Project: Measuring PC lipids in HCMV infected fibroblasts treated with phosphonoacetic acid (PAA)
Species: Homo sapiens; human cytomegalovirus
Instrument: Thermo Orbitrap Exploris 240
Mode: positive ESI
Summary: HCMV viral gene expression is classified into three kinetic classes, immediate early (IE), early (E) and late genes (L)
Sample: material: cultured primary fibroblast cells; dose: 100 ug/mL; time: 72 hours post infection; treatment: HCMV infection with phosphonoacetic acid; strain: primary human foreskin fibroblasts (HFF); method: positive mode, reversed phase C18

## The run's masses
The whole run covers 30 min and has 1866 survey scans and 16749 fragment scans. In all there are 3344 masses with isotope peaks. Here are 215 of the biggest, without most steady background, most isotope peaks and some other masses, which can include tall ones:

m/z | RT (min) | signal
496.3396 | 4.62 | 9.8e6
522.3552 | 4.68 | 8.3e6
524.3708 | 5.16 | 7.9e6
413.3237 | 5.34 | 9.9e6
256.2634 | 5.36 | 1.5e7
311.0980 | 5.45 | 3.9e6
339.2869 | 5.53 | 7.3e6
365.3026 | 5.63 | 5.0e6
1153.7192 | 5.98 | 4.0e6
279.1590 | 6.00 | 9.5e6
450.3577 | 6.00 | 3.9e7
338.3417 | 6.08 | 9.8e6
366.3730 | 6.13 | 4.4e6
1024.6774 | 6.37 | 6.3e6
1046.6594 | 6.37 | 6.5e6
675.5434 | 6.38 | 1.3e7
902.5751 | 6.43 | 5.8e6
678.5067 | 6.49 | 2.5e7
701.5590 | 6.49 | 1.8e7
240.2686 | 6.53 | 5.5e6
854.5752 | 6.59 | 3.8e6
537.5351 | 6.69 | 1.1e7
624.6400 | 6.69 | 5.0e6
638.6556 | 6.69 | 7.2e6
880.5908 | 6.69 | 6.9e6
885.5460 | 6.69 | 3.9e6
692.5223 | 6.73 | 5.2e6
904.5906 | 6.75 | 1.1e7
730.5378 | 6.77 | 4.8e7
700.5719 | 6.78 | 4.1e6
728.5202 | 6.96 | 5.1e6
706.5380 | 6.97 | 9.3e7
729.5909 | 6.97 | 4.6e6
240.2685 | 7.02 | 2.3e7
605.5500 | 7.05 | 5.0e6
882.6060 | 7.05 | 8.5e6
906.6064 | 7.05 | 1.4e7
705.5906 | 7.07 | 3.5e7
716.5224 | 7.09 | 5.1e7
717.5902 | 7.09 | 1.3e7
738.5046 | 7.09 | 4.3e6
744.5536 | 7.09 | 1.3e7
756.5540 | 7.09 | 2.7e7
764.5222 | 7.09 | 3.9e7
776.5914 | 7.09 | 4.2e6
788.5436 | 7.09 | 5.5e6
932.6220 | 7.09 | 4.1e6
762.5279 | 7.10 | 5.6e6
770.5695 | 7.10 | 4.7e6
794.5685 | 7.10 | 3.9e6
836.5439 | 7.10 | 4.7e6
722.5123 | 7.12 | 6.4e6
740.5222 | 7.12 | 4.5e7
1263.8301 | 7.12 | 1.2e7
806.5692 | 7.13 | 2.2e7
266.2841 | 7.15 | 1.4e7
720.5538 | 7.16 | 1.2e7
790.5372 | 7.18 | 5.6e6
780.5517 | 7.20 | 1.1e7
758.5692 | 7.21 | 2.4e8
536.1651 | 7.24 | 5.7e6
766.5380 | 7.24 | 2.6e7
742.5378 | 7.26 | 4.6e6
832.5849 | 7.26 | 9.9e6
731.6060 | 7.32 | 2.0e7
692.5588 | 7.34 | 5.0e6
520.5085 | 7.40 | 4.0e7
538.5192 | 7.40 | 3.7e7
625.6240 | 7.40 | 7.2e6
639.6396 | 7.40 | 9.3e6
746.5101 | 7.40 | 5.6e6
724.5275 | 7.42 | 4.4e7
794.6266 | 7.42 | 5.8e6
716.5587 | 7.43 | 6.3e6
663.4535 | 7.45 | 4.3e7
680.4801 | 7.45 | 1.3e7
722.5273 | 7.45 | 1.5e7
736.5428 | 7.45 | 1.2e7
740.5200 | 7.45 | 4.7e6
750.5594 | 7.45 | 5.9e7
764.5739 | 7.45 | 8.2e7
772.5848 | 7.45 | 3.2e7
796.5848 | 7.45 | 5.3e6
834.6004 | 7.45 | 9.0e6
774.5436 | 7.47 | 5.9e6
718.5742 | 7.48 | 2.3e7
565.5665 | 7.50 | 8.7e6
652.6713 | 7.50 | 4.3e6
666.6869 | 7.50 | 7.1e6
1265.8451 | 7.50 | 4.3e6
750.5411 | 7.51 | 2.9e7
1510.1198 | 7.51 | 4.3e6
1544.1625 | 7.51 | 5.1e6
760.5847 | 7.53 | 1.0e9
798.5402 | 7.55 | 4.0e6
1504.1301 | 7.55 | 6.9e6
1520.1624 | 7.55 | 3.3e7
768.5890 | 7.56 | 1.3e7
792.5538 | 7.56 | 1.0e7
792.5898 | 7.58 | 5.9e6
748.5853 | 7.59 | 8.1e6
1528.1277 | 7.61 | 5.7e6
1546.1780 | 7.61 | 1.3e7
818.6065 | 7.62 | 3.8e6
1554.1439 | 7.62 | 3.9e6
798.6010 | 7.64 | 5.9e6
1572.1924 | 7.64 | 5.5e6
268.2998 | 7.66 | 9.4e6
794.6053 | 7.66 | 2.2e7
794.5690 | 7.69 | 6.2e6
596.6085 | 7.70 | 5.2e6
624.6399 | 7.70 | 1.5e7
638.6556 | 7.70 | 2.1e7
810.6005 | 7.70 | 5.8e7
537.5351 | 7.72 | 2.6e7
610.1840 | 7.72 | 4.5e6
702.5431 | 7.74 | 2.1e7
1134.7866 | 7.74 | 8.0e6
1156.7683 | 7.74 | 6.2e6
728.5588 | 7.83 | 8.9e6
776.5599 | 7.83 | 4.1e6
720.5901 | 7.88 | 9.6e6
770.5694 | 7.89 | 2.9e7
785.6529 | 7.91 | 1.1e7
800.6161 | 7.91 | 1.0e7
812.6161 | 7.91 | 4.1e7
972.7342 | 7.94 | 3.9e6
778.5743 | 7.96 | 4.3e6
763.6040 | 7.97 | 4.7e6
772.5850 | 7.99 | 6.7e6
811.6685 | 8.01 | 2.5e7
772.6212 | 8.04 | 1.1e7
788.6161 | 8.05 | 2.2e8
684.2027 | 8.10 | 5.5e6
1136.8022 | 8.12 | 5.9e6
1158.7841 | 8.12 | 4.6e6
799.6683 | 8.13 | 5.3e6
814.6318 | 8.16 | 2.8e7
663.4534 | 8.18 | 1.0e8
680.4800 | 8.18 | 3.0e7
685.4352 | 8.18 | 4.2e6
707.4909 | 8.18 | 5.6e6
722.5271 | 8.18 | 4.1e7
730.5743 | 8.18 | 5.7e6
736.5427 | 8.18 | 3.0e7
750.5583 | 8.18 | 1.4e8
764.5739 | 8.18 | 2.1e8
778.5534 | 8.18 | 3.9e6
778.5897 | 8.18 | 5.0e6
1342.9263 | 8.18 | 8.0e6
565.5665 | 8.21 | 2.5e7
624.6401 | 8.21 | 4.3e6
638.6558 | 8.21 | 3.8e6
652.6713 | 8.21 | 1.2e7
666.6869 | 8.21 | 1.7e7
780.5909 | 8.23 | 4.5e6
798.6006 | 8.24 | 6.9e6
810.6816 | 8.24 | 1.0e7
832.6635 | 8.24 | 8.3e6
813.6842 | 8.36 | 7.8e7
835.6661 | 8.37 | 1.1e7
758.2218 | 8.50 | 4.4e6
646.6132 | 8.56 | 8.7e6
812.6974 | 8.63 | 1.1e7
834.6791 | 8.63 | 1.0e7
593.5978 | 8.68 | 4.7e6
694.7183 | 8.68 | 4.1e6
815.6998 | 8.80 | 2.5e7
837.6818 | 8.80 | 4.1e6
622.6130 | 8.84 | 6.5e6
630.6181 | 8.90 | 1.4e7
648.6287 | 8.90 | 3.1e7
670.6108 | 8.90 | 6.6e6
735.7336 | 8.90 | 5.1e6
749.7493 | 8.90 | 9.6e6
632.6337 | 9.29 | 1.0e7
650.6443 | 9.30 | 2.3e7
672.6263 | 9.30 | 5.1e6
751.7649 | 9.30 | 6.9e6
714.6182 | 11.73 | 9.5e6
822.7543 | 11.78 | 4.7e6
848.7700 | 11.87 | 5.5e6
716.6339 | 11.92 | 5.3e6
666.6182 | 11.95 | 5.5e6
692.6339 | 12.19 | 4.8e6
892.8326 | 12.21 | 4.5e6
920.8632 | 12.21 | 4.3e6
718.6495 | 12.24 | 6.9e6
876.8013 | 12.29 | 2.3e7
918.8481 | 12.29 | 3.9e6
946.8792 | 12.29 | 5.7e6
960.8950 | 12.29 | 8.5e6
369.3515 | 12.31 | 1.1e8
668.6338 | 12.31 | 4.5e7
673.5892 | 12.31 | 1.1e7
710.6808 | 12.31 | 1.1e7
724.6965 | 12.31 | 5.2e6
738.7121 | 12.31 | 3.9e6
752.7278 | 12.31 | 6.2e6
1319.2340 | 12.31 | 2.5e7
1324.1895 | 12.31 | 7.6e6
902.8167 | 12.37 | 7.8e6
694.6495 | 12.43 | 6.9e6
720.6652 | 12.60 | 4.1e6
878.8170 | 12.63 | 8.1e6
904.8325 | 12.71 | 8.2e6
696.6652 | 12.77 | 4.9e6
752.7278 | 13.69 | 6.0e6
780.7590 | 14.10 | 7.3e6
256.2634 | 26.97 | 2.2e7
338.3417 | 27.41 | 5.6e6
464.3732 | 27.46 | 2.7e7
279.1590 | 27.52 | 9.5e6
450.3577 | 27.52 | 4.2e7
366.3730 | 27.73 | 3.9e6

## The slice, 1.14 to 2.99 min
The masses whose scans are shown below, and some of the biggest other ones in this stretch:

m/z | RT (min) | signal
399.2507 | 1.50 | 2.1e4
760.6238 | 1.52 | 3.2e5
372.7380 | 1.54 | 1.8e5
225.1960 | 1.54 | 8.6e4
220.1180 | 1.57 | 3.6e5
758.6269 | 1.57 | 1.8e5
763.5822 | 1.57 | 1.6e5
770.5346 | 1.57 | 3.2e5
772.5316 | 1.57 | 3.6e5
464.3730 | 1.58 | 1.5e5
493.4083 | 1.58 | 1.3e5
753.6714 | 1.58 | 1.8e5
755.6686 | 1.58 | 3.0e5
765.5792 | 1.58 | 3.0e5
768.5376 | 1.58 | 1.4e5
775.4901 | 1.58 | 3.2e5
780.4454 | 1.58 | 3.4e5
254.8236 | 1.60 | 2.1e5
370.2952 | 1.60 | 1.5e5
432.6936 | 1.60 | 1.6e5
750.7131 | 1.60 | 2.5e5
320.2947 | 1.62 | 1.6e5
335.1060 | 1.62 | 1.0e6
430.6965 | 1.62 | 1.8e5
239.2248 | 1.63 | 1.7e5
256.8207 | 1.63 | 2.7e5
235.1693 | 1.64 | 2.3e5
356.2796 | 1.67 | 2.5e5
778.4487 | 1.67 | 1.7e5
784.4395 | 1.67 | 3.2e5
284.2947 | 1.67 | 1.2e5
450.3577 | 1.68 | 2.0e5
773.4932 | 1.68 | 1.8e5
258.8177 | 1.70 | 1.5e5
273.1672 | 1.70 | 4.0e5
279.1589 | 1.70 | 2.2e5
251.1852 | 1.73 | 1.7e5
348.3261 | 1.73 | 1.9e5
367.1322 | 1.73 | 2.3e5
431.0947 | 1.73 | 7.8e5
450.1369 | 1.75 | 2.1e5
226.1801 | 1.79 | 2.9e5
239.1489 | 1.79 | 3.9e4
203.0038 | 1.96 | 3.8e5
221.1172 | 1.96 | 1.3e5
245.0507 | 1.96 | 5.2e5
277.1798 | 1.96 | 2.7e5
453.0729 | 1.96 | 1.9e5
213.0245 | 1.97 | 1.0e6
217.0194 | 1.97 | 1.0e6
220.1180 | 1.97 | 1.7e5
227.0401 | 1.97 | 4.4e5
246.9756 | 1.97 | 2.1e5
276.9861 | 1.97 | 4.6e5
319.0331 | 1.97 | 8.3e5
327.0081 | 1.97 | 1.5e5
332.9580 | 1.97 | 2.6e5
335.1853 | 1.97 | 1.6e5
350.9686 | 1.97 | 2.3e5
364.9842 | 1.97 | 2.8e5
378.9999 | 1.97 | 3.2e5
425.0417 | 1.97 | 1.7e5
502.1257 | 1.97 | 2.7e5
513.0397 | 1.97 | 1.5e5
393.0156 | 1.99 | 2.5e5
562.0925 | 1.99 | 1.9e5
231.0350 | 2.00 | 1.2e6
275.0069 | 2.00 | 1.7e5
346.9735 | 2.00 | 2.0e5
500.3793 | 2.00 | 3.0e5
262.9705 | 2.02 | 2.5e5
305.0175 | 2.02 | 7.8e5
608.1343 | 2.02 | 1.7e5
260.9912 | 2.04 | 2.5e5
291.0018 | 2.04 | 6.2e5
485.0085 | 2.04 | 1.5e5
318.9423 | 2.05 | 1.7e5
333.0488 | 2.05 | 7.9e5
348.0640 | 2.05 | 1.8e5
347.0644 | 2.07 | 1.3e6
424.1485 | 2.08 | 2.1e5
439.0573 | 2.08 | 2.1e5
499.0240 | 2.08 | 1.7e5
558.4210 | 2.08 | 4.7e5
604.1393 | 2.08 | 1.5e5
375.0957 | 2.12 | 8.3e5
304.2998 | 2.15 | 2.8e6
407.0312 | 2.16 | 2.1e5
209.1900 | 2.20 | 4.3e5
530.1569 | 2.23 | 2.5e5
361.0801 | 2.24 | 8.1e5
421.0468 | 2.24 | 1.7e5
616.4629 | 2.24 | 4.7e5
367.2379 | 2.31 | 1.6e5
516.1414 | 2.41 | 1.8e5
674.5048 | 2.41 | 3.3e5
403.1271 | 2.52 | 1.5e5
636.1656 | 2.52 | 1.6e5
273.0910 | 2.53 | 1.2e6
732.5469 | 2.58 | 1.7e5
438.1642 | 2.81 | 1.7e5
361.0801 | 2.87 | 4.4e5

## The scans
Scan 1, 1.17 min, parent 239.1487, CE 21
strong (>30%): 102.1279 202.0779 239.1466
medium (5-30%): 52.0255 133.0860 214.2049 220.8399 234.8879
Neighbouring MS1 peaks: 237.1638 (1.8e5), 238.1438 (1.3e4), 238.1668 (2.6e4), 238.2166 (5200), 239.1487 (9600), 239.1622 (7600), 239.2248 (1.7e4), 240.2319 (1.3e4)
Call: Not annotated. The spectrum may be mixed.

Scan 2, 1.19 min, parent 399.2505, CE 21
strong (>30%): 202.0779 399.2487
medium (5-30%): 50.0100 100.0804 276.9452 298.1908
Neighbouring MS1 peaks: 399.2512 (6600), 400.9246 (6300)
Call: Tentative formulas, best first: C18H40O7P+ 0.13.

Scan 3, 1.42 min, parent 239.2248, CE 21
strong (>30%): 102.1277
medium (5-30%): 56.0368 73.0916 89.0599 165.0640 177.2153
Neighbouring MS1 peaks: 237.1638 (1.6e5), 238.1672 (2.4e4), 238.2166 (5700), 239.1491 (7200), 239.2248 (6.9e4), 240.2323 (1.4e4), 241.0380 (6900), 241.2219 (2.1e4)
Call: No annotation.

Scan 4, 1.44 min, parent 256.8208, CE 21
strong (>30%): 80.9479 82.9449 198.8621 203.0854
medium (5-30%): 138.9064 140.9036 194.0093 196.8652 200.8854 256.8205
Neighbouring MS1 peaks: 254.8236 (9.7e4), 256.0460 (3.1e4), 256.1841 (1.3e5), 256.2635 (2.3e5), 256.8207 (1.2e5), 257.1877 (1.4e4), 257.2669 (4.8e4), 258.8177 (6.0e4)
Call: Reads as inorganic or metal-containing ion. Confidence 0.80. The spectrum may be mixed.

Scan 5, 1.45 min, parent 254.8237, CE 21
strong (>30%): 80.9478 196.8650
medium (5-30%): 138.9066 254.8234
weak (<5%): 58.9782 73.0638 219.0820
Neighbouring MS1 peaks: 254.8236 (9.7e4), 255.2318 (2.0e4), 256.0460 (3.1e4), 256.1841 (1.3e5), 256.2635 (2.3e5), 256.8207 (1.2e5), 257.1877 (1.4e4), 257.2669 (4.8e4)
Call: Reads as salt cluster ion (Cl4Na5+). Confidence 0.97.

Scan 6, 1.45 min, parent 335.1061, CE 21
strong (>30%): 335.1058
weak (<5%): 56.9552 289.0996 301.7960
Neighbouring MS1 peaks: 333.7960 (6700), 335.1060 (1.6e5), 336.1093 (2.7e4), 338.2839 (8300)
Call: Ion formula C16H19N2O4S+; adduct and structure open. This scan alone may not settle the call.

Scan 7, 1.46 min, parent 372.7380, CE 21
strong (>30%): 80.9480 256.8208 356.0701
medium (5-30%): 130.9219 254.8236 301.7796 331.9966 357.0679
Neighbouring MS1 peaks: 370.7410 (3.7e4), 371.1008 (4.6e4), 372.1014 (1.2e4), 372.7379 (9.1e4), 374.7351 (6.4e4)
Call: Reads as inorganic or metal-containing ion. Confidence 0.80.

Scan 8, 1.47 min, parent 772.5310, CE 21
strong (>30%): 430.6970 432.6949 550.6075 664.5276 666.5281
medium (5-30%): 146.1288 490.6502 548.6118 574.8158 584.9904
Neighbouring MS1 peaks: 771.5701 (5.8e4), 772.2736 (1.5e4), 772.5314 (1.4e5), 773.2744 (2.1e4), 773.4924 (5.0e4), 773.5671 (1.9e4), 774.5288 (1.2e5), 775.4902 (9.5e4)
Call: No annotation.

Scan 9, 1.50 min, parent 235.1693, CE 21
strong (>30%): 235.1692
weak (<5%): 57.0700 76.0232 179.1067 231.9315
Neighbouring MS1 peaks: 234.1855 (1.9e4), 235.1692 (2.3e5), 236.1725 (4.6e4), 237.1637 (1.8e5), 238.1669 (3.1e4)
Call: Ion C15H23O2+, likely [M+H]+ of C15H22O2; structure open. Confidence 0.71.
Candidates for C15H22O2 [M+H]+, with the chance of each: 0.28 3,5-Di-tert-butylsalicylaldehyde, CC(C)(C)c1cc(C=O)c(O)c(C(C)(C)C)c1; 0.12 3,5-Ditert-butyl-4-hydroxybenzaldehyde, CC(C)(C)c1cc(C=O)cc(C(C)(C)C)c1O; 0.05 butan-2-yl 4-tert-butylbenzoate, CCC(C)OC(=O)c1ccc(C(C)(C)C)cc1; 0.55 not listed
Peak assignments: m/z 57.0700 C4H9+; m/z 179.1067 C11H15O2+ loss of C4H8; m/z 235.1692 C15H23O2+ precursor

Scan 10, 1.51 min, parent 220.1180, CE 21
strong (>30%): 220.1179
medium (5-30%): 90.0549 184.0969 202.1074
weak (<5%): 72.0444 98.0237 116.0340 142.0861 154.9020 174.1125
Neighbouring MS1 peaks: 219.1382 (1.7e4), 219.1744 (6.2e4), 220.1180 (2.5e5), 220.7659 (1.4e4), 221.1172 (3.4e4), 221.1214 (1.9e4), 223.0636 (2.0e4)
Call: Putatively pantothenic acid (C9H17NO5, [M+H]+): CC(C)(CO)C(O)C(=O)NCCC(=O)O. Belongs to Organic oxygen compounds > Organooxygen compounds.
Peak assignments: m/z 72.0444 C3H6NO+; m/z 90.0549 C3H8NO2+; m/z 98.0237 C4H4NO2+; m/z 116.0340 C4H6NO3+; m/z 174.1125 C8H16NO3+ loss of CH2O2; m/z 184.0969 C9H14NO3+ loss of 2 H2O; m/z 202.1074 C9H16NO4+ loss of H2O; m/z 220.1179 C9H18NO5+ precursor

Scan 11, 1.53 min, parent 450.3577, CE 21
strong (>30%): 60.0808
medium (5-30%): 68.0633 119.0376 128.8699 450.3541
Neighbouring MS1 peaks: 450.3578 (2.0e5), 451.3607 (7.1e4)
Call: Ion formula probably C27H48NO4+. This scan alone may not settle the call. Confidence 0.87.
Peak assignments: m/z 60.0808 C3H10N+; m/z 450.3541 C27H48NO4+ precursor

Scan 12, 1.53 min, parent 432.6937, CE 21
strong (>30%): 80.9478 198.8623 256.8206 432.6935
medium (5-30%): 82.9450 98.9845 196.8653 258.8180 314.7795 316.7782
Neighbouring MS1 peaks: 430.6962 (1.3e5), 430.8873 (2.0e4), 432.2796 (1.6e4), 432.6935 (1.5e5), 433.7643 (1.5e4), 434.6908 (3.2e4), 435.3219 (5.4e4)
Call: Reads as inorganic or metal-containing ion. Confidence 0.80.

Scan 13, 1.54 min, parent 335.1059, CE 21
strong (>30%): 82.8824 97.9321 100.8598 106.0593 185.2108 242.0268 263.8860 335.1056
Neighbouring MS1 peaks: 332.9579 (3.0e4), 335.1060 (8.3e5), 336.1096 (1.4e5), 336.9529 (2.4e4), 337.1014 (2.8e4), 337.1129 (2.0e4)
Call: Ion formula C16H19N2O4S+; adduct and structure open. This scan alone may not settle the call. Some main peaks are unassigned, so the spectrum may be mixed.

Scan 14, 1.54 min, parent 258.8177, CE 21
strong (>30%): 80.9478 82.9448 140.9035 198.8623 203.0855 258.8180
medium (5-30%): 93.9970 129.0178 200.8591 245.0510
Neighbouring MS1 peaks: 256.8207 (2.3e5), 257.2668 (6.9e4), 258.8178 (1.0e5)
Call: Reads as inorganic or metal-containing ion. Confidence 0.80.

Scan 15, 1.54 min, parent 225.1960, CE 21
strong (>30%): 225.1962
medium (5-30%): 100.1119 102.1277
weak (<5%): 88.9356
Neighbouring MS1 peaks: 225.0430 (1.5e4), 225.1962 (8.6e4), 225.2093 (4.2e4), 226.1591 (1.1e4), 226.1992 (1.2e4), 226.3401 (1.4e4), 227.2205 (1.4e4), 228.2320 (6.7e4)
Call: Ion C13H25N2O+, likely [M+H]+ of C13H24N2O; structure open. Confidence 0.71.
Candidates for C13H24N2O [M+H]+, with the chance of each: 0.41 Dicyclohexylurea, O=C(NC1CCCCC1)NC1CCCCC1; 0.59 not listed
Peak assignments: m/z 100.1119 C6H14N+; m/z 102.1277 C6H16N+; m/z 225.1962 C13H25N2O+ precursor

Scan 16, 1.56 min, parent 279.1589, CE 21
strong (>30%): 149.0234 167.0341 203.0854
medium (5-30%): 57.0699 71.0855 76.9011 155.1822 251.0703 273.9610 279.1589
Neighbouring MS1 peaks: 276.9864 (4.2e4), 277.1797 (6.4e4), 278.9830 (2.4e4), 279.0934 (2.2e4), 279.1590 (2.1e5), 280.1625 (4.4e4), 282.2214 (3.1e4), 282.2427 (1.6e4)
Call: Tentatively MEHP, CCCCC(CC)COC(=O)c1ccccc1C(=O)O (C16H22O4, [M+H]+). Confidence 0.64. Class: Benzene and substituted derivatives.
Candidates for C16H22O4 [M+H]+, with the chance of each: 0.64 MEHP, CCCCC(CC)COC(=O)c1ccccc1C(=O)O; 0.04 Octyl hydrogen phthalate, CCCCCCCCOC(=O)c1ccccc1C(=O)O; 0.32 not listed
Peak assignments: m/z 57.0699 C4H9+; m/z 71.0855 C5H11+; m/z 149.0234 C8H5O3+; m/z 167.0341 C8H7O4+; m/z 279.1589 C16H23O4+ precursor

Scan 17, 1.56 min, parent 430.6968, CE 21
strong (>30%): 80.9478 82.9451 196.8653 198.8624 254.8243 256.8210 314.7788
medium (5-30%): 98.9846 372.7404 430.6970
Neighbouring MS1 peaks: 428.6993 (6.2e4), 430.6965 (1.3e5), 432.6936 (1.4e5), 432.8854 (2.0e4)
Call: Reads as inorganic or metal-containing ion. Confidence 0.80.

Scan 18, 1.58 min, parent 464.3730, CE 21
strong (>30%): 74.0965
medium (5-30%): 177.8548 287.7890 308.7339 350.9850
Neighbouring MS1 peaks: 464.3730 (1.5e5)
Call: Ion formula probably C28H50NO4+. Some main peaks are unassigned, so the spectrum may be mixed.

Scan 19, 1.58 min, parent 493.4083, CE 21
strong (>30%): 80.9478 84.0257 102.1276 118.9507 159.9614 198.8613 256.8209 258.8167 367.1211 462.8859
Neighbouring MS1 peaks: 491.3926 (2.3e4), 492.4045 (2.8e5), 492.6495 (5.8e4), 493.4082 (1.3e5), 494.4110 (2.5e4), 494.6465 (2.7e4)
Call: Ion formula probably C30H54NO4+. The selected precursor is its M+1 isotope peak.

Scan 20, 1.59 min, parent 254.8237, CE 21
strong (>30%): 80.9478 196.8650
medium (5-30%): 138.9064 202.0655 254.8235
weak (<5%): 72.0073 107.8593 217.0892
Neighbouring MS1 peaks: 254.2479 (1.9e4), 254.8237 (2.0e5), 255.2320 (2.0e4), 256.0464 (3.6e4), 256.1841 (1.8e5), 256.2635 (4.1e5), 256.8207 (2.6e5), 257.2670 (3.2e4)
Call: Reads as salt cluster ion (Cl4Na5+). Confidence 0.97.

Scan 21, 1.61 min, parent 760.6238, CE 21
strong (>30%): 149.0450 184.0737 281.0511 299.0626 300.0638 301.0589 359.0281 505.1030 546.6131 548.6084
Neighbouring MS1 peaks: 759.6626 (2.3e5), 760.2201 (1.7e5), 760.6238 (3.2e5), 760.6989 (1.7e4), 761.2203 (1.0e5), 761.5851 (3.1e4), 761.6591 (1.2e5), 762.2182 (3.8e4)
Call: [M+H]+ of PC O-35:1, C43H86NO7P (rule-based lipid annotation).
Peak assignments: m/z 184.0737 C5H15NO4P+

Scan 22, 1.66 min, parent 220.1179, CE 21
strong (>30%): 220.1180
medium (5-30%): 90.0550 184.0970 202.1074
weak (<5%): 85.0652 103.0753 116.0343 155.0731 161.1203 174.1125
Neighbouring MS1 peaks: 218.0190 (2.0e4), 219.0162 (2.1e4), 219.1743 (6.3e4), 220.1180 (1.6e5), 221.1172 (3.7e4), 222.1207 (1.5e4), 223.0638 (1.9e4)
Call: [M+H]+ of pantothenic acid (C9H17NO5); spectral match. CC(C)(CO)C(O)C(=O)NCCC(=O)O. (Organic oxygen compounds / Organooxygen compounds).
Peak assignments: m/z 90.0550 C3H8NO2+; m/z 103.0753 C5H11O2+; m/z 116.0343 C4H6NO3+; m/z 174.1125 C8H16NO3+ loss of CH2O2; m/z 184.0970 C9H14NO3+ loss of 2 H2O; m/z 202.1074 C9H16NO4+ loss of H2O; m/z 220.1180 C9H18NO5+ precursor

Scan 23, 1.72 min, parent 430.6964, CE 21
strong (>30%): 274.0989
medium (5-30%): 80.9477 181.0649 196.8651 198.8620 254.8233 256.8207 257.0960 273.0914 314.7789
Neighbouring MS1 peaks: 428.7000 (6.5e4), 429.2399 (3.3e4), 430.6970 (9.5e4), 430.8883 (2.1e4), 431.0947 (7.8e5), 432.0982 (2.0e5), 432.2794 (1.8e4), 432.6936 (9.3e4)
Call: Reads as inorganic or metal-containing ion. This scan alone may not settle the call. Confidence 0.78. The spectrum may be mixed.

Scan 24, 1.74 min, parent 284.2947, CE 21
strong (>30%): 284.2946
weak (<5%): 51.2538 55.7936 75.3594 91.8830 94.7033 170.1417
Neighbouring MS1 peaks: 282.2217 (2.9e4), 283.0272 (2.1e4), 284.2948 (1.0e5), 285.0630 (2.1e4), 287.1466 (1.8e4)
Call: Ion formula probably C18H38NO+. This scan alone may not settle the call.

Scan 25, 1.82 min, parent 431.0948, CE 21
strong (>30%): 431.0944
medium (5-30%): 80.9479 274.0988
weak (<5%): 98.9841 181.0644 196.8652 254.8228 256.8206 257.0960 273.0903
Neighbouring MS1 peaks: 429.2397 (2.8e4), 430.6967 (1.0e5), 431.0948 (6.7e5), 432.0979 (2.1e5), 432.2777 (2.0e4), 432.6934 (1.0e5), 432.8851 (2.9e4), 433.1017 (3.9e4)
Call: Tentative formulas, best first: C25H19O5S+ 0.20.

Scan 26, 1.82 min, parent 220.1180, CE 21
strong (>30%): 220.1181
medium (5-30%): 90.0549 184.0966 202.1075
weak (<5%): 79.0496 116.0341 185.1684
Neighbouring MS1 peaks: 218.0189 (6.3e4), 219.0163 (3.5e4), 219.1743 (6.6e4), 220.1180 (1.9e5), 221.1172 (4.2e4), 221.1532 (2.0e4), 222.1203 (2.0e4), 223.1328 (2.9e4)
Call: Best structure, with high confidence: pantothenic acid, CC(C)(CO)C(O)C(=O)NCCC(=O)O (C9H17NO5, [M+H]+). Confidence 0.91. Class: Organooxygen compounds.
Candidates for C9H17NO5 [M+H]+, with the chance of each: 0.91 pantothenic acid, CC(C)(CO)C(O)C(=O)NCCC(=O)O; 0.09 not listed
Peak assignments: m/z 90.0549 C3H8NO2+; m/z 116.0341 C4H6NO3+; m/z 184.0966 C9H14NO3+ loss of 2 H2O; m/z 202.1075 C9H16NO4+ loss of H2O; m/z 220.1181 C9H18NO5+ precursor

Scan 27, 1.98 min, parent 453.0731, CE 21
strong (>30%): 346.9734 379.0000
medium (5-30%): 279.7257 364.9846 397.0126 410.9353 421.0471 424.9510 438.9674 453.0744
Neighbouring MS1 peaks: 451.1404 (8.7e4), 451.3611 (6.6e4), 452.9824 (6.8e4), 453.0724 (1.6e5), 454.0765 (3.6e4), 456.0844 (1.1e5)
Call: Reads as inorganic or metal-containing ion. Confidence 0.80.

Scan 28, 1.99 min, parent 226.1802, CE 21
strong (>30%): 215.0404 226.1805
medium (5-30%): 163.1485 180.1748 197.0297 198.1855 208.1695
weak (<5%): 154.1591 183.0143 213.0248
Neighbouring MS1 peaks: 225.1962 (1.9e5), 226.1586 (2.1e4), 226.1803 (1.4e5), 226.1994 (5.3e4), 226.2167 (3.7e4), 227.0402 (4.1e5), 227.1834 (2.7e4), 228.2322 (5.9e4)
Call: Ion formula probably C13H24NO2+. This spectrum alone may not be enough to confirm it.

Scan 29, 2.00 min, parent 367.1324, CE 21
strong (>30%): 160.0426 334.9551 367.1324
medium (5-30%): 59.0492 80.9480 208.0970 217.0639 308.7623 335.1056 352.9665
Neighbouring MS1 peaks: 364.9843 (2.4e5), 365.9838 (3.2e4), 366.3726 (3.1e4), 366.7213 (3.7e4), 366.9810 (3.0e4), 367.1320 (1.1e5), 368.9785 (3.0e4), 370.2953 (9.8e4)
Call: Ion C17H23N2O5S+, likely [M+H]+ of C17H22N2O5S; structure open. Confidence 0.84.
Peak assignments: m/z 59.0492 C3H7O+; m/z 160.0426 C6H10NO2S+; m/z 208.0970 C11H14NO3+; m/z 335.1056 C16H19N2O4S+ loss of CH4O; m/z 367.1324 C17H23N2O5S+ precursor

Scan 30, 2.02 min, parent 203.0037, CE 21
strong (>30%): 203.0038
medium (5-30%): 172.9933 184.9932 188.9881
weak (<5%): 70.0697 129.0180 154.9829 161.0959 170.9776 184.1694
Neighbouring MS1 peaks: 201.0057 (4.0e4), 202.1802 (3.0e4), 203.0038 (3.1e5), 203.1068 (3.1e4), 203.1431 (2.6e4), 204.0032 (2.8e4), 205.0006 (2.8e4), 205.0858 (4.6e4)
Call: Neutral losses: H2O to 184.9932, CH2O to 172.9933, CH4O to 170.9776. Tentative formulas, best first: C7H8ClN2OS+ 0.52; C6H8N2O2PS+ 0.25; C4H11O5S2+ 0.10. Top candidate: [M+H]+ of C7H7ClN2OS. Assuming C7H8ClN2OS+: assigned product ions: 188.9881 C6H6ClN2OS+, 184.9932 C7H6ClN2S+, 172.9933 C6H6ClN2S+, 170.9776 C6H4ClN2S+.

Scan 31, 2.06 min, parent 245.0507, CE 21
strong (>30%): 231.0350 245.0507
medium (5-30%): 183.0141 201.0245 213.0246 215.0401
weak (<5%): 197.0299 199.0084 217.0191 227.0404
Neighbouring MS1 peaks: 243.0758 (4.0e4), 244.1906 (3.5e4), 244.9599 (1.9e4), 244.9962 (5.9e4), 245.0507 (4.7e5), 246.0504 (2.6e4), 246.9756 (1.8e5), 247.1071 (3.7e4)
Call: Neutral losses: CH4O to 213.0246. Tentative formulas, best first: C10H14ClN2OS+ 0.74; C9H14N2O2PS+ 0.24. Top candidate: [M+H]+ of C10H13ClN2OS. Assuming C10H14ClN2OS+: assigned ions: 231.0350 C9H12ClN2OS+, 227.0404 C10H12ClN2S+, 215.0401 C9H12ClN2S+, 213.0246 C9H10ClN2S+, 201.0245 C8H10ClN2S+, 199.0084 C8H8ClN2S+.

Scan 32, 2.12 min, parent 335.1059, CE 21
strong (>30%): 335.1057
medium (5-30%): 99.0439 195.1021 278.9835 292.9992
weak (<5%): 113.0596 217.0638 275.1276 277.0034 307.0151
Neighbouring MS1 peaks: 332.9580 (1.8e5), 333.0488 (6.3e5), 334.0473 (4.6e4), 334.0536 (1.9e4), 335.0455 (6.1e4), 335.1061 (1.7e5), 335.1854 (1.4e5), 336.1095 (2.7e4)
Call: Ion formula C16H19N2O4S+; adduct and structure open. This scan alone may not settle the call. The spectrum may be mixed.

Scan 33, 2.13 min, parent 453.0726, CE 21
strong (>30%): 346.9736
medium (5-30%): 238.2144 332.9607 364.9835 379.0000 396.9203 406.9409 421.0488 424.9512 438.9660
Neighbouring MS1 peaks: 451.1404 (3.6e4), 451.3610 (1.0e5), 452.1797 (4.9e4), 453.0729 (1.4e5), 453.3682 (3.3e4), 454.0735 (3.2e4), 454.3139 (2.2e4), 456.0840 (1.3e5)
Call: Reads as inorganic or metal-containing ion. Confidence 0.80.

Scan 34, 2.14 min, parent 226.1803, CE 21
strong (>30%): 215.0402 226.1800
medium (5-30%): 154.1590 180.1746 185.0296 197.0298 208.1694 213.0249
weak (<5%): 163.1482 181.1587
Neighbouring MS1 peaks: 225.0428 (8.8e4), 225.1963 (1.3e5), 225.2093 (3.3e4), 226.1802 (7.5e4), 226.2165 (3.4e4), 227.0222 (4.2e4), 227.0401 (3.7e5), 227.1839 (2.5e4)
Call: Neutral losses: H2O to 208.1694, CH2O2 to 180.1746.

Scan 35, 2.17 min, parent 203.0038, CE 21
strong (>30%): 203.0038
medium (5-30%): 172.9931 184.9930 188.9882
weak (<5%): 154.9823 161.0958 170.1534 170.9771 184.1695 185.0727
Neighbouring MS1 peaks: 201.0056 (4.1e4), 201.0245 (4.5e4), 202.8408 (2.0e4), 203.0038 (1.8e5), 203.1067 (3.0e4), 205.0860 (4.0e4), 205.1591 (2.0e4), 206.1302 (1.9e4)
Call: Neutral losses: H2O to 184.9930, CH2O to 172.9931, CH4O to 170.9771. Tentative formulas, best first: C7H8ClN2OS+ 0.80; C6H8N2O2PS+ 0.13. Top candidate: [M+H]+ of C7H7ClN2OS. Assuming C7H8ClN2OS+: fragment formulas: 188.9882 C6H6ClN2OS+, 184.9930 C7H6ClN2S+, 172.9931 C6H6ClN2S+, 170.9771 C6H4ClN2S+.

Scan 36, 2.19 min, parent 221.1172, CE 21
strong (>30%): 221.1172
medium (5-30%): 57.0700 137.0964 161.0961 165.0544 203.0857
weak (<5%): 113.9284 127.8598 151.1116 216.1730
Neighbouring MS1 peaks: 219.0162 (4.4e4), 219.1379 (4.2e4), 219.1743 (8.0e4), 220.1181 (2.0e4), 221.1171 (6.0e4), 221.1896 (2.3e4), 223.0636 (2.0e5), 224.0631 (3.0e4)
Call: Ion formula probably C13H17O3+. This scan alone may not settle the call.

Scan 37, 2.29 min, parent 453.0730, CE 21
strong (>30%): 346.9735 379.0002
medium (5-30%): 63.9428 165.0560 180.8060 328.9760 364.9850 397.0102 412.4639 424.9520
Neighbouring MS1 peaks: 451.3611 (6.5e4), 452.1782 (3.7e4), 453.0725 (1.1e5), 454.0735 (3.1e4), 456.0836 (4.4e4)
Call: Reads as inorganic or metal-containing ion. Confidence 0.80.

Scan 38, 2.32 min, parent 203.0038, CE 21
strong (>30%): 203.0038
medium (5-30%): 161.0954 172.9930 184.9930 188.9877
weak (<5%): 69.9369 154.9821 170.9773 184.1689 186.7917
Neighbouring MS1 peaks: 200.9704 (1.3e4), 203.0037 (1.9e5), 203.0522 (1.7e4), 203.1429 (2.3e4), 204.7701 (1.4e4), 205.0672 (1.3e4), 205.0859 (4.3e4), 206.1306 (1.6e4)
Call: Neutral losses: H2O to 184.9930, CH2O to 172.9930, CH4O to 170.9773. Tentative formulas, best first: C6H8N2O2PS+ 0.10.

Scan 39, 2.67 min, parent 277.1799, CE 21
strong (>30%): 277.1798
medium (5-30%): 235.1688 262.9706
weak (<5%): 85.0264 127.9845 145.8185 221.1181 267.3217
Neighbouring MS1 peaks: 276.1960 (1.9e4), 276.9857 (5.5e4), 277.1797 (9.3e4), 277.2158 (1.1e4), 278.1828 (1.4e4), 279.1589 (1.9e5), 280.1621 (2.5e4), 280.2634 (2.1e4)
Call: Ion formula probably C17H25O3+. This scan alone may not settle the call.

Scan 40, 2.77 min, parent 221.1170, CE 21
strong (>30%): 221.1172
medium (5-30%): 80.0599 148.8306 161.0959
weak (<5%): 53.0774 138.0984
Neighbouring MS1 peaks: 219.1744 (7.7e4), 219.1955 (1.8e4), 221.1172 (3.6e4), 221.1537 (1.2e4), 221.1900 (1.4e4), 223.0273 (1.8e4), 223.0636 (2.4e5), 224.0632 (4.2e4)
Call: Ion formula probably C13H17O3+. This scan alone may not settle the call.

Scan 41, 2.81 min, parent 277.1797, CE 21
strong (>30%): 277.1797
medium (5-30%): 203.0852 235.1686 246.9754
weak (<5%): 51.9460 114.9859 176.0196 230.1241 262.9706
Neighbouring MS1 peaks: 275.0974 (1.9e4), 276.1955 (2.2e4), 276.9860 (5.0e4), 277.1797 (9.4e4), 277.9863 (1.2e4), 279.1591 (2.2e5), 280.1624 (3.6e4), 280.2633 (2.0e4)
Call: Ion formula C17H25O3+; adduct and structure open. This scan alone may not settle the call.

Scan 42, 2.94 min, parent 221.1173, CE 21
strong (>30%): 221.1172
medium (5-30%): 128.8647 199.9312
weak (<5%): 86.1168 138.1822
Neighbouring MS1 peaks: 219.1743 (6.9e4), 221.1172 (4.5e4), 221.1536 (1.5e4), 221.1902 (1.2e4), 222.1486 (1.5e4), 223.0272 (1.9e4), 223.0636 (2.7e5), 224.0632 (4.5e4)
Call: Ion formula C13H17O3+; adduct and structure open. This scan alone may not settle the call.

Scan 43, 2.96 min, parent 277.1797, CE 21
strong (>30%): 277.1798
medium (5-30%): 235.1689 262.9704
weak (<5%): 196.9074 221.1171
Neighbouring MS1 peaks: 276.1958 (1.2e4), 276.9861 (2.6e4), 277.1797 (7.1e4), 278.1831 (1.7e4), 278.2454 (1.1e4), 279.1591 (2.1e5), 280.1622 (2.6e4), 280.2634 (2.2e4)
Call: Ion formula C17H25O3+; adduct and structure open. Confidence 0.94.
Peak assignments: m/z 221.1171 C13H17O3+ loss of C4H8; m/z 235.1689 C15H23O2+ loss of C2H2O; m/z 277.1798 C17H25O3+ precursor

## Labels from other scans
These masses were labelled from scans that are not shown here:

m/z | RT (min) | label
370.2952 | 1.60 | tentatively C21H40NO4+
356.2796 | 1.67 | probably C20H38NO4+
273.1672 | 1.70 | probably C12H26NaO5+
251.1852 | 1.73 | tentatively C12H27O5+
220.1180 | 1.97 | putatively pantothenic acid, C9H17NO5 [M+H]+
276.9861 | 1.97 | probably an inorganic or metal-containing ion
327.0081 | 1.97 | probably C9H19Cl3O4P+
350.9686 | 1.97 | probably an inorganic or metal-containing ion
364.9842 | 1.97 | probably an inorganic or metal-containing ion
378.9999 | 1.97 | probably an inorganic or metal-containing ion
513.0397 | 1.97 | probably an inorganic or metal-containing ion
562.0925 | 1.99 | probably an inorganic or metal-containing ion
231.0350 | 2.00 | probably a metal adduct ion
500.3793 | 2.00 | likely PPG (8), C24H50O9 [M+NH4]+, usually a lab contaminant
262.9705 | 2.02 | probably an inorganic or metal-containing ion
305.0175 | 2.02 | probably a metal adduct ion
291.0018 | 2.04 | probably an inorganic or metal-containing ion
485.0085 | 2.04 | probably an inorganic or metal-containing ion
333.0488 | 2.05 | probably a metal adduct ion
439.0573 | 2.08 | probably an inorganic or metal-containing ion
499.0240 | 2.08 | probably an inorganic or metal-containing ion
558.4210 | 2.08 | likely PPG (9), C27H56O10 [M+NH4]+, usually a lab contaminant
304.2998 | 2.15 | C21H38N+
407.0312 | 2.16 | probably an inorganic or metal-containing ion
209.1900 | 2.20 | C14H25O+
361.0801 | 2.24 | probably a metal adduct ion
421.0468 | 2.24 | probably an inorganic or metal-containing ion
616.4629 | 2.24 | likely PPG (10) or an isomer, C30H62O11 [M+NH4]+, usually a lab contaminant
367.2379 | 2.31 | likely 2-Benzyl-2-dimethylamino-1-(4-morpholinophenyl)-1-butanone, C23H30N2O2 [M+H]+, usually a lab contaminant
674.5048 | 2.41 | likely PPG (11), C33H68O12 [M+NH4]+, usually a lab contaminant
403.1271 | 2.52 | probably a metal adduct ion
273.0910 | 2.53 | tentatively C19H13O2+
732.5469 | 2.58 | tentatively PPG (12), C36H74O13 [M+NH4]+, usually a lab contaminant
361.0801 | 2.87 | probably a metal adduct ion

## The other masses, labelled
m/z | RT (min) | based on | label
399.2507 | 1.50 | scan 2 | unlabelled
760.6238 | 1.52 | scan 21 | PC O-35:1, C43H86NO7P [M+H]+
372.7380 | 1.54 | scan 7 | probably an inorganic or metal-containing ion
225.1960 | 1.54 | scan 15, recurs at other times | probably C13H24N2O [M+H]+ (perhaps background, or a peak's tail)
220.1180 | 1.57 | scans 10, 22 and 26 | putatively pantothenic acid, C9H17NO5 [M+H]+
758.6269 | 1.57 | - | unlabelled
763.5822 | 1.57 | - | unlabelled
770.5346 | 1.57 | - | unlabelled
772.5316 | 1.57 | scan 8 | unlabelled
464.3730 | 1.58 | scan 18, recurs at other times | tentatively C28H50NO4+ (the spectrum may be mixed) (perhaps background, or a peak's tail)
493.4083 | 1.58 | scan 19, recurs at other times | perhaps an isotope peak of C30H54NO4+ (perhaps background, or a peak's tail)
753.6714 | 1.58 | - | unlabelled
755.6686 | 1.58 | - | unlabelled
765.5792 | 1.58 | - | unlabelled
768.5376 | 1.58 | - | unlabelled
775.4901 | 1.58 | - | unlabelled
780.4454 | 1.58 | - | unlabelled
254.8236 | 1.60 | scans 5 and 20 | probably a salt cluster ion
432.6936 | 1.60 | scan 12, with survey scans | probably an isotope peak of 430.6965
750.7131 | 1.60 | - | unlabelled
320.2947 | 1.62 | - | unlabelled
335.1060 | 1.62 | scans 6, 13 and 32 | probably C16H19N2O4S+
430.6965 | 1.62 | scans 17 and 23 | probably an inorganic or metal-containing ion
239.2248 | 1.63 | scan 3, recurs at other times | unlabelled (perhaps background, or a peak's tail)
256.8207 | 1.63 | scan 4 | probably an inorganic or metal-containing ion
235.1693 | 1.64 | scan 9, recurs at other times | probably C15H22O2 [M+H]+ (perhaps background, or a peak's tail)
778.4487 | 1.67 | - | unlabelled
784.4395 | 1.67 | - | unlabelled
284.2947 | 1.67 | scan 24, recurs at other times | tentatively C18H38NO+ (perhaps background, or a peak's tail)
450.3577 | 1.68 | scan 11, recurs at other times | tentatively C27H48NO4+ (perhaps background, or a peak's tail)
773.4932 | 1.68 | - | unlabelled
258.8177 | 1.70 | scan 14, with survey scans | probably an isotope peak of 256.8207
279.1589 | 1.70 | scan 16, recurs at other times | tentatively MEHP, C16H22O4 [M+H]+, usually a lab contaminant (perhaps background, or a peak's tail)
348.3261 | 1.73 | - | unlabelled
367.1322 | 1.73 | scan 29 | probably C17H22N2O5S [M+H]+
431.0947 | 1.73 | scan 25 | unlabelled
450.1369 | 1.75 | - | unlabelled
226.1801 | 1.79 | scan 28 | tentatively C13H24NO2+
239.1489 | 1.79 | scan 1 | unlabelled
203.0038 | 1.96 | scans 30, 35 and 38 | unlabelled
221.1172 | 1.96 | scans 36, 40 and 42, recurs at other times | tentatively C13H17O3+ (perhaps background, or a peak's tail)
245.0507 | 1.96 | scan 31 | unlabelled
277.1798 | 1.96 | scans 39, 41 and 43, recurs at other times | tentatively C17H25O3+ (perhaps background, or a peak's tail)
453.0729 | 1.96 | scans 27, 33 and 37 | probably an inorganic or metal-containing ion
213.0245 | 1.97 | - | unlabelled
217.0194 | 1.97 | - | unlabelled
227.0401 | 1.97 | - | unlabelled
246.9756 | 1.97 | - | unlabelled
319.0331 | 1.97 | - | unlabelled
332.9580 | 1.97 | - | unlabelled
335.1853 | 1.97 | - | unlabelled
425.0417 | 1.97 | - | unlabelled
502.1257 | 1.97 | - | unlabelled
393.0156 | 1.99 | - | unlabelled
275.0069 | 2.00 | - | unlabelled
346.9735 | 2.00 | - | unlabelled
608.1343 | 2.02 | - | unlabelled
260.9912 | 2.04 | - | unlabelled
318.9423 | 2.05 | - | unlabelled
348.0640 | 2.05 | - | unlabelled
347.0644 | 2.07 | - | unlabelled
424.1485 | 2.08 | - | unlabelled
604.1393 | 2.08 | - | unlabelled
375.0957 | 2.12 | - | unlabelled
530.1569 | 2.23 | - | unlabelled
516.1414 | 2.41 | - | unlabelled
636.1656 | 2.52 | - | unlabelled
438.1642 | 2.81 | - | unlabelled